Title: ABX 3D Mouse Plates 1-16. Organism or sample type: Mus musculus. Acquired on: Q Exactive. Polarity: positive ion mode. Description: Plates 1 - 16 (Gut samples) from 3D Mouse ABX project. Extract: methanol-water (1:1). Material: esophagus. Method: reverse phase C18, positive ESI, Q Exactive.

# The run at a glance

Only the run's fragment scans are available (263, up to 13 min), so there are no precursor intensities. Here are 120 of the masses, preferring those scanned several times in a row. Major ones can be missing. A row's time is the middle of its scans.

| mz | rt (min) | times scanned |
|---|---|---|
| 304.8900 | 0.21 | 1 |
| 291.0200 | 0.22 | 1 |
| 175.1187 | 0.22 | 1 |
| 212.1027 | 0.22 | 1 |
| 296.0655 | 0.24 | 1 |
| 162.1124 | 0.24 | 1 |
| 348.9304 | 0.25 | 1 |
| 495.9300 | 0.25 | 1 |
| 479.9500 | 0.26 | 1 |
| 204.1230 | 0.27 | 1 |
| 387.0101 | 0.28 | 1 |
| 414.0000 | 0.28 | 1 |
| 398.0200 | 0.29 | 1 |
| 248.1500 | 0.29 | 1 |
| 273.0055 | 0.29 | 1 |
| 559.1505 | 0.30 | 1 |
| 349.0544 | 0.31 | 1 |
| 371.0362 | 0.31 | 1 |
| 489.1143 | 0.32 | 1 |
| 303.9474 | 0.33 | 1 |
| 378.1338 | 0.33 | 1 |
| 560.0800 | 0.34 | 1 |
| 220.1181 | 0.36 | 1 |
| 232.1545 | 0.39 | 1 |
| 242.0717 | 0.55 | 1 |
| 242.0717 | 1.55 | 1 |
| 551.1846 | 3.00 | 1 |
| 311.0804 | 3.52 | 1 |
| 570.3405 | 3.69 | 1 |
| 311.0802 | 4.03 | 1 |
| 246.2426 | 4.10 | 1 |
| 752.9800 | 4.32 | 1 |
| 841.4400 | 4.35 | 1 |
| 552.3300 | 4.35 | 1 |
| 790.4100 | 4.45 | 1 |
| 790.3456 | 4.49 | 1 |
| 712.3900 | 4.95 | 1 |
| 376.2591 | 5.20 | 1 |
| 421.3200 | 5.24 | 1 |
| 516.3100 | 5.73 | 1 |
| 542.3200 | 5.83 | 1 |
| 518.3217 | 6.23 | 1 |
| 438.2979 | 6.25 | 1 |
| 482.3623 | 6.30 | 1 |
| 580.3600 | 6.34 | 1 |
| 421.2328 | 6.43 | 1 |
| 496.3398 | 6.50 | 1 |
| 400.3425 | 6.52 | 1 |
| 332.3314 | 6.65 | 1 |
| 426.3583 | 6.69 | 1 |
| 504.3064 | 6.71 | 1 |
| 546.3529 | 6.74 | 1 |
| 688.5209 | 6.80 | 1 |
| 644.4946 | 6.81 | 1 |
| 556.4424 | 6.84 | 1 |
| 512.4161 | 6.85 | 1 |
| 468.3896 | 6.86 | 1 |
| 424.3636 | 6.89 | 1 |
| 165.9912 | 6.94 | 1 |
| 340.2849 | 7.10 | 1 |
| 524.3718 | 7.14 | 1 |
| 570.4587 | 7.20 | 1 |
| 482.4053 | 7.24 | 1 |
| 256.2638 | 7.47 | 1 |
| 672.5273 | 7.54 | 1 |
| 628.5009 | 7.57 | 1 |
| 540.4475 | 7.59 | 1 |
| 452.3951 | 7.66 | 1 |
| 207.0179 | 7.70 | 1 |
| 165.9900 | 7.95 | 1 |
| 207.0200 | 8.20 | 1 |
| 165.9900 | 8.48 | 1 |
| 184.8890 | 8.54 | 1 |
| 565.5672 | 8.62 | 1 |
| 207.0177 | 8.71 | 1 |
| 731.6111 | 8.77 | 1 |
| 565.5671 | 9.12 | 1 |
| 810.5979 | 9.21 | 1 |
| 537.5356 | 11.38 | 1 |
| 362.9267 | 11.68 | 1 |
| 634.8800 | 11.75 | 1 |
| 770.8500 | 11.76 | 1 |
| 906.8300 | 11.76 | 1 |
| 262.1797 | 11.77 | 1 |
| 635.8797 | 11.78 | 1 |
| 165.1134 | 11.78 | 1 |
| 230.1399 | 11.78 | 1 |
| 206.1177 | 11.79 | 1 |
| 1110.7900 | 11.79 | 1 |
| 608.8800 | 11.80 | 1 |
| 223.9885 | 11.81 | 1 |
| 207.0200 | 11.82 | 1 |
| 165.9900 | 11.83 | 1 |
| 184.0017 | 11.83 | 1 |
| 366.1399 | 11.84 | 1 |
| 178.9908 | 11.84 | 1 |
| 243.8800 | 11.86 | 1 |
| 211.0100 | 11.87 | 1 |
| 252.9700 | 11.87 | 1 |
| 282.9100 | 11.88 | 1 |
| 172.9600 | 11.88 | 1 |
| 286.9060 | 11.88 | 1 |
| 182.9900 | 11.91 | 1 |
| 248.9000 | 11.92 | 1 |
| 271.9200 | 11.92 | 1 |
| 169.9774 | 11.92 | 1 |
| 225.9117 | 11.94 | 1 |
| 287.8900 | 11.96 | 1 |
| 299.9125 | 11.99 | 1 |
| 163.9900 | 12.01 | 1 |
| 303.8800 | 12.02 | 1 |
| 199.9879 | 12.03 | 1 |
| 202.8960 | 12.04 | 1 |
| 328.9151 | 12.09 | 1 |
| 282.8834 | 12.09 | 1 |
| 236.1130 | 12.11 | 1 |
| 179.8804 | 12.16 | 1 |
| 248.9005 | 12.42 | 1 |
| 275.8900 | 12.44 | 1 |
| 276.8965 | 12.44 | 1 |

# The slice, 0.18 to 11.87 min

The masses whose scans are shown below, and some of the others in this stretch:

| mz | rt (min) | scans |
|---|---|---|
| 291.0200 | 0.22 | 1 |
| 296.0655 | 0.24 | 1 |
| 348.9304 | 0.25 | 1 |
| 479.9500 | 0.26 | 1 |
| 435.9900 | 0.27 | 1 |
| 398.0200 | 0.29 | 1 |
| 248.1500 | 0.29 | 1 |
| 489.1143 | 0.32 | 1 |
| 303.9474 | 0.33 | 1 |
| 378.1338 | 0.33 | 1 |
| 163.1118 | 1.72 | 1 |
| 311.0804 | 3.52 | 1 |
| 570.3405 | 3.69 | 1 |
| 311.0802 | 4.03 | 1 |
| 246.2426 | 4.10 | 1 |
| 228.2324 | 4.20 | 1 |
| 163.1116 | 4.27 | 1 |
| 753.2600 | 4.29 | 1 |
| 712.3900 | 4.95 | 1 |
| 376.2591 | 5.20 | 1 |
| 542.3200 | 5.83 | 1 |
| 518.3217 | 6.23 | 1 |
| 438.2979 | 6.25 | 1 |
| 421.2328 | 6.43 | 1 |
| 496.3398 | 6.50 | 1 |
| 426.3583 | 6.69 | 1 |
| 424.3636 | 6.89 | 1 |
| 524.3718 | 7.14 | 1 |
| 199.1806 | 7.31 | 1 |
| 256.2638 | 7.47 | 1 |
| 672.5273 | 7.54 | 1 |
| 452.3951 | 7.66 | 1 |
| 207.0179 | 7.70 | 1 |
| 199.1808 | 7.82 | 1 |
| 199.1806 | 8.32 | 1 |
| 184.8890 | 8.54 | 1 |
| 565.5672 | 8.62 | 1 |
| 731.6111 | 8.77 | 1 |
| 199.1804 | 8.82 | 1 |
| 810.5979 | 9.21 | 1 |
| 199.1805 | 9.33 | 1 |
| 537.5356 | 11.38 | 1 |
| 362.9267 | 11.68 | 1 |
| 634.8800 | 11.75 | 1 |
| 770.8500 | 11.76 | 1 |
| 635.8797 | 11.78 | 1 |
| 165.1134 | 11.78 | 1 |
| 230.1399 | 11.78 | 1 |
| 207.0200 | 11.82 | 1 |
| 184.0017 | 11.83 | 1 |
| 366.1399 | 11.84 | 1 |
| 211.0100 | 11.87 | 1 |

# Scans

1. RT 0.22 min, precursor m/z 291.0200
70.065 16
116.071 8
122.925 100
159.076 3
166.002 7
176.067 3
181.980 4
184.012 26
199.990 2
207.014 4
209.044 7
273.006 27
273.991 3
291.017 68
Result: By mass alone: 70.065 C4H8N+. Commonly read as 70.065 (proline immonium), though other structures fit.

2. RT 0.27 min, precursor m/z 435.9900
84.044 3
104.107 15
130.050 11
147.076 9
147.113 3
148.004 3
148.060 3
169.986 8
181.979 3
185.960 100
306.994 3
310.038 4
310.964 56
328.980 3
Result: By mass alone: 147.076 C5H11N2O3+, 130.050 C5H8NO3+, 104.107 C5H14NO+.

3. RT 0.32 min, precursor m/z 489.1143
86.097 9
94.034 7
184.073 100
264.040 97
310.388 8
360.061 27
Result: Composition C14H27N4O11P2+; not identified further. (p = 0.94). Class: Pyrimidine nucleotides. A better scan would help confirm this.
Fragment ions: 184.073: C5H15NO4P+ | 86.097: C5H12N+

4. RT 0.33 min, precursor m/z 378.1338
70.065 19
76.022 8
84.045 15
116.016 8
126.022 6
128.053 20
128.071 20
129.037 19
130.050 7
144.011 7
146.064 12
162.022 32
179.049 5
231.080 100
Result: By mass alone: 130.050 C5H8NO3+, 128.071 C6H10NO2+, 84.045 C4H6NO+, 70.065 C4H8N+. Commonly read as 84.045 (glutamate or glutamine fragment), 70.065 (proline immonium), though other structures fit. Ranked ion formulas (unconfirmed): C14H24N3O7S+, score 0.17.

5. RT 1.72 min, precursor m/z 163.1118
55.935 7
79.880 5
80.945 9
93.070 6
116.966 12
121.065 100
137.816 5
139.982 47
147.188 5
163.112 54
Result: Likely formula C11H14O ([M+H]+, ion C11H15O+). (p = 0.90).
Ranked candidates for C11H14O [M+H]+: 4'-Isopropylacetophenone, CC(=O)c1ccc(C(C)C)cc1 (0.44) | not listed (0.56)
Fragment ions: 163.112: C11H15O+ (precursor) | 121.065: C8H9O+ loss of C3H6 | 93.070: C7H9+ loss of C4H6O

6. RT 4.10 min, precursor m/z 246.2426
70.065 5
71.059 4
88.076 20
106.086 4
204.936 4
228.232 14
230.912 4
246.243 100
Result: Composition C14H32NO2+; not identified further. (p = 1.00).
Fragment ions: 246.243: C14H32NO2+ (precursor) | 228.232: C14H30NO+ loss of H2O

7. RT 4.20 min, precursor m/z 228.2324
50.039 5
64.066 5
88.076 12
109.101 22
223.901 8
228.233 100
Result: Tentatively Tetradecanamide, CCCCCCCCCCCCCC(N)=O or a related isomer (C14H29NO, [M+H]+). (p = 0.66).
Fragment ions: 228.233: C14H30NO+ (precursor) | 109.101: C8H13+ | 88.076: C4H10NO+

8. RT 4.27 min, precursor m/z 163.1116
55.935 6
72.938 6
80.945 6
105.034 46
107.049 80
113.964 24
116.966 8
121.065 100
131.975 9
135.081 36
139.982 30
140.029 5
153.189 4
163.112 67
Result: Composition C11H15O+; not identified further. (p = 0.99).
Fragment ions: 163.112: C11H15O+ (precursor) | 135.081: C9H11O+ loss of C2H4 | 121.065: C8H9O+ loss of C3H6 | 107.049: C7H7O+ loss of C4H8 | 105.034: C7H5O+ loss of C4H10

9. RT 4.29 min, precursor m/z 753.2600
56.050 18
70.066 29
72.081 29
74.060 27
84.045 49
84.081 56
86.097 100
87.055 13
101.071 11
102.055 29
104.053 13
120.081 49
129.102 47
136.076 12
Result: Precursor ion composition C27H49N2O20S+; no structure assigned.
Fragment ions: 136.076: C8H10NO+ | 129.102: C6H13N2O+ | 120.081: C8H10N+ | 104.053: C4H10NS+ | 102.055: C4H8NO2+ | 101.071: C4H9N2O+ | 87.055: C3H7N2O+ | 86.097: C5H12N+ | 84.081: C5H10N+ | 84.045: C4H6NO+ | 74.060: C3H8NO+ | 72.081: C4H10N+ | 70.066: C4H8N+ | 56.050: C3H6N+

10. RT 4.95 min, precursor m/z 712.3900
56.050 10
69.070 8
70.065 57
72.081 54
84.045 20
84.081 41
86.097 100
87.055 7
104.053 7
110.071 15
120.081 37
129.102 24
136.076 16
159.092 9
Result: By mass alone: 159.092 C10H11N2+, 136.076 C8H10NO+, 129.102 C6H13N2O+, 120.081 C8H10N+, 110.071 C5H8N3+, 87.055 C3H7N2O+, 86.097 C5H12N+, 84.081 C5H10N+, 84.045 C4H6NO+, 72.081 C4H10N+, 70.065 C4H8N+, 69.070 C5H9+, 56.050 C3H6N+. Commonly read as 136.076 (tyrosine immonium), 120.081 (phenylalanine immonium), 110.071 (histidine immonium), though other structures fit.

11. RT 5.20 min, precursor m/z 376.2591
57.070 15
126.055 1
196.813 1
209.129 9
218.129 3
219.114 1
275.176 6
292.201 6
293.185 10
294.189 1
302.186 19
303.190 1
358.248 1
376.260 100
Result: Composition C21H34N3O3+; not identified further. (p = 0.93).
Fragment ions: 376.260: C21H34N3O3+ (precursor) | 358.248: C21H32N3O2+ loss of H2O | 302.186: C17H24N3O2+ loss of C4H10O | 293.185: C16H25N2O3+ loss of C5H9N | 292.201: C16H26N3O2+ loss of C5H8O | 275.176: C16H23N2O2+ | 219.114: C12H15N2O2+ | 218.129: C12H16N3O+ | 209.129: C11H17N2O2+ | 126.055: C6H8NO2+ | 57.070: C4H9+

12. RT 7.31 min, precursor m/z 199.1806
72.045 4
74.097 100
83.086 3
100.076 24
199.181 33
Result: Likely formula C11H22N2O ([M+H]+, ion C11H23N2O+). (p = 0.96). Class: Organic carbonic acids and derivatives.
Ranked candidates for C11H22N2O [M+H]+: 3-cyclohexyl-1,1-diethylurea, CCN(CC)C(=O)NC1CCCCC1 (0.20) | not listed (0.80)
Fragment ions: 199.181: C11H23N2O+ (precursor) | 100.076: C5H10NO+ loss of C6H13N | 74.097: C4H12N+

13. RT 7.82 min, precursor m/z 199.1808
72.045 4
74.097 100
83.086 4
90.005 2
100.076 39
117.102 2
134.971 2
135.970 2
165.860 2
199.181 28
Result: Likely formula C11H22N2O ([M+H]+, ion C11H23N2O+). (p = 0.96). Class: Organic carbonic acids and derivatives.
Ranked candidates for C11H22N2O [M+H]+: 3-cyclohexyl-1,1-diethylurea, CCN(CC)C(=O)NC1CCCCC1 (0.20) | not listed (0.80)
Fragment ions: 199.181: C11H23N2O+ (precursor) | 100.076: C5H10NO+ loss of C6H13N | 74.097: C4H12N+

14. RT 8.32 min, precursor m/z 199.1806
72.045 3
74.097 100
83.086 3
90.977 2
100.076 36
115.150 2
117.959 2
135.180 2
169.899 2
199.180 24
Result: Likely formula C11H22N2O ([M+H]+, ion C11H23N2O+). (p = 0.95). Class: Organic carbonic acids and derivatives.
Ranked candidates for C11H22N2O [M+H]+: 3-cyclohexyl-1,1-diethylurea, CCN(CC)C(=O)NC1CCCCC1 (0.20) | not listed (0.80)
Fragment ions: 199.180: C11H23N2O+ (precursor) | 100.076: C5H10NO+ loss of C6H13N | 74.097: C4H12N+

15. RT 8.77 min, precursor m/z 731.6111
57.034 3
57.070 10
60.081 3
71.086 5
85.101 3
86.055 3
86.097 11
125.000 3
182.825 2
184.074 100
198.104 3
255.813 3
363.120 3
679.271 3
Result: Composition C41H84N2O6P+; not identified further. (p = 1.00). Class: Sphingolipids.
Fragment ions: 184.074: C5H15NO4P+ | 86.097: C5H12N+ | 71.086: C5H11+ | 57.070: C4H9+

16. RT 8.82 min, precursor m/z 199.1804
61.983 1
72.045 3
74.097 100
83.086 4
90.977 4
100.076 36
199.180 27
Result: Likely formula C11H22N2O ([M+H]+, ion C11H23N2O+). (p = 0.96).
Ranked candidates for C11H22N2O [M+H]+: 3-cyclohexyl-1,1-diethylurea, CCN(CC)C(=O)NC1CCCCC1 (0.20) | not listed (0.80)
Fragment ions: 199.180: C11H23N2O+ (precursor) | 100.076: C5H10NO+ loss of C6H13N | 74.097: C4H12N+

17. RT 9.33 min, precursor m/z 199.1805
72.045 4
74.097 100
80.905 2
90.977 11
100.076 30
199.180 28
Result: Likely formula C11H22N2O ([M+H]+, ion C11H23N2O+). (p = 0.99). Class: Organic carbonic acids and derivatives.
Ranked candidates for C11H22N2O [M+H]+: 3-cyclohexyl-1,1-diethylurea, CCN(CC)C(=O)NC1CCCCC1 (0.29) | not listed (0.71)
Fragment ions: 199.180: C11H23N2O+ (precursor) | 100.076: C5H10NO+ loss of C6H13N | 74.097: C4H12N+

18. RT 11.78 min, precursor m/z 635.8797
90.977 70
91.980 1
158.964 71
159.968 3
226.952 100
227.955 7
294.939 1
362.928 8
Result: Likely inorganic or metal-containing ion. (p = 0.80)

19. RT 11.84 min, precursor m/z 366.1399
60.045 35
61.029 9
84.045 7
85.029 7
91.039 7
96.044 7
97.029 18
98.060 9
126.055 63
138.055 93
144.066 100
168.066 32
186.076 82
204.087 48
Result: Composition C14H24NO10+; not identified further. (p = 1.00). Class: Organooxygen compounds.
Fragment ions: 204.087: C8H14NO5+ | 186.076: C8H12NO4+ | 168.066: C8H10NO3+ | 144.066: C6H10NO3+ | 138.055: C7H8NO2+ | 126.055: C6H8NO2+ | 98.060: C5H8NO+ | 97.029: C5H5O2+ | 96.044: C5H6NO+ | 91.039: C3H7O3+ | 85.029: C4H5O2+ | 84.045: C4H6NO+ | 61.029: C2H5O2+ | 60.045: C2H6NO+

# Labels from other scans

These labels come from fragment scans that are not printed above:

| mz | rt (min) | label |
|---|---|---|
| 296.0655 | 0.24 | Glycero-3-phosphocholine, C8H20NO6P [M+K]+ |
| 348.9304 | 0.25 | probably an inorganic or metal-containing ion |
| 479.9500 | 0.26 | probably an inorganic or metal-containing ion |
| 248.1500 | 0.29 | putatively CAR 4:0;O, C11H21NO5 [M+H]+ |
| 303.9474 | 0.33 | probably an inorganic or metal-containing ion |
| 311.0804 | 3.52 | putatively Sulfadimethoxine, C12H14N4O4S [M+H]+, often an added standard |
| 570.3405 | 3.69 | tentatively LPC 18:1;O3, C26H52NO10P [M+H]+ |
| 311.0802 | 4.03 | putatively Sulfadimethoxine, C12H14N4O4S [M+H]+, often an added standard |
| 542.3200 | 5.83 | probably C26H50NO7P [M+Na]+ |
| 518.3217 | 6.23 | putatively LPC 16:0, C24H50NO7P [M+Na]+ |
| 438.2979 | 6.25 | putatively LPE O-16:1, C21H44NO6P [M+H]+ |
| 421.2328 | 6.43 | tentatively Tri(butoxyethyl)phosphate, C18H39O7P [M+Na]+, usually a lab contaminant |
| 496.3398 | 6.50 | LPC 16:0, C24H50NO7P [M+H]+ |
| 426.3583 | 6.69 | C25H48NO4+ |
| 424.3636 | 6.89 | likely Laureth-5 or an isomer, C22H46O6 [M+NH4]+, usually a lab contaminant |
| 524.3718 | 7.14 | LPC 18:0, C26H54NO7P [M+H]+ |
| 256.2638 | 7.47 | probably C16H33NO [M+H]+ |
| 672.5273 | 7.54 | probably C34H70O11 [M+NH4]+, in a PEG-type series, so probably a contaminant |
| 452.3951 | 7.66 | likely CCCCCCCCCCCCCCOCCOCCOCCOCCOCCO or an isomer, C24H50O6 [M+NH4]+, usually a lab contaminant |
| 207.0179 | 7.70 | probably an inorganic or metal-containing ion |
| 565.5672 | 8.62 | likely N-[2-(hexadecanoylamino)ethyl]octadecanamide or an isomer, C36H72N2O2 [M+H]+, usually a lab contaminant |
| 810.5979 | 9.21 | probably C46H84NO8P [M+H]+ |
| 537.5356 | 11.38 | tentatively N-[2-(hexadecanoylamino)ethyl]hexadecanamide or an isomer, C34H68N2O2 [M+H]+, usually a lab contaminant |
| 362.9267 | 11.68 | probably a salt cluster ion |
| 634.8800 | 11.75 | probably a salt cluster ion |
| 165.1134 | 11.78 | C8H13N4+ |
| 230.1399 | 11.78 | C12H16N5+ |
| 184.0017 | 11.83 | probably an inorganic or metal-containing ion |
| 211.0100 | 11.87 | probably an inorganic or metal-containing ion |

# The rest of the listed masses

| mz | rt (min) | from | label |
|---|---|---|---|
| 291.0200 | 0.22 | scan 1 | unknown |
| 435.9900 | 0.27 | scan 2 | unknown |
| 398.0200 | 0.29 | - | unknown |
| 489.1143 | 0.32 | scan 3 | probably C14H27N4O11P2+ |
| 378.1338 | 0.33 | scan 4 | unknown |
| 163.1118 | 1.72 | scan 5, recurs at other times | probably C11H14O [M+H]+ (perhaps background, or a peak's tail) |
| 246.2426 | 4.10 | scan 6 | C14H32NO2+ |
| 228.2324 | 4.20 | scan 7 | tentatively Tetradecanamide or an isomer, C14H29NO [M+H]+, usually a lab contaminant |
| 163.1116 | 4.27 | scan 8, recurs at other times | C11H15O+ (perhaps background, or a peak's tail) |
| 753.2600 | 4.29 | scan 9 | C27H49N2O20S+ |
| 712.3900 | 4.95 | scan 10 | unknown |
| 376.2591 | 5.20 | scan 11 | C21H34N3O3+ |
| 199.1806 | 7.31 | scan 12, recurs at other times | probably C11H22N2O [M+H]+ (perhaps background, or a peak's tail) |
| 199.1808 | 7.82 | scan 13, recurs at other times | probably C11H22N2O [M+H]+ (perhaps background, or a peak's tail) |
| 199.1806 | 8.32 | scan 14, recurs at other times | probably C11H22N2O [M+H]+ (perhaps background, or a peak's tail) |
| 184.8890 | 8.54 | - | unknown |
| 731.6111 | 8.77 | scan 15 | C41H84N2O6P+ |
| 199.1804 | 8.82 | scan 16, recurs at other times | probably C11H22N2O [M+H]+ (perhaps background, or a peak's tail) |
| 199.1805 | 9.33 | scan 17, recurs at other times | probably C11H22N2O [M+H]+ (perhaps background, or a peak's tail) |
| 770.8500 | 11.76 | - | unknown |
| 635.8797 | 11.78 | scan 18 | probably an inorganic or metal-containing ion |
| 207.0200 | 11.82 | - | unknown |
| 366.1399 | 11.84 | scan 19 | C14H24NO10+ |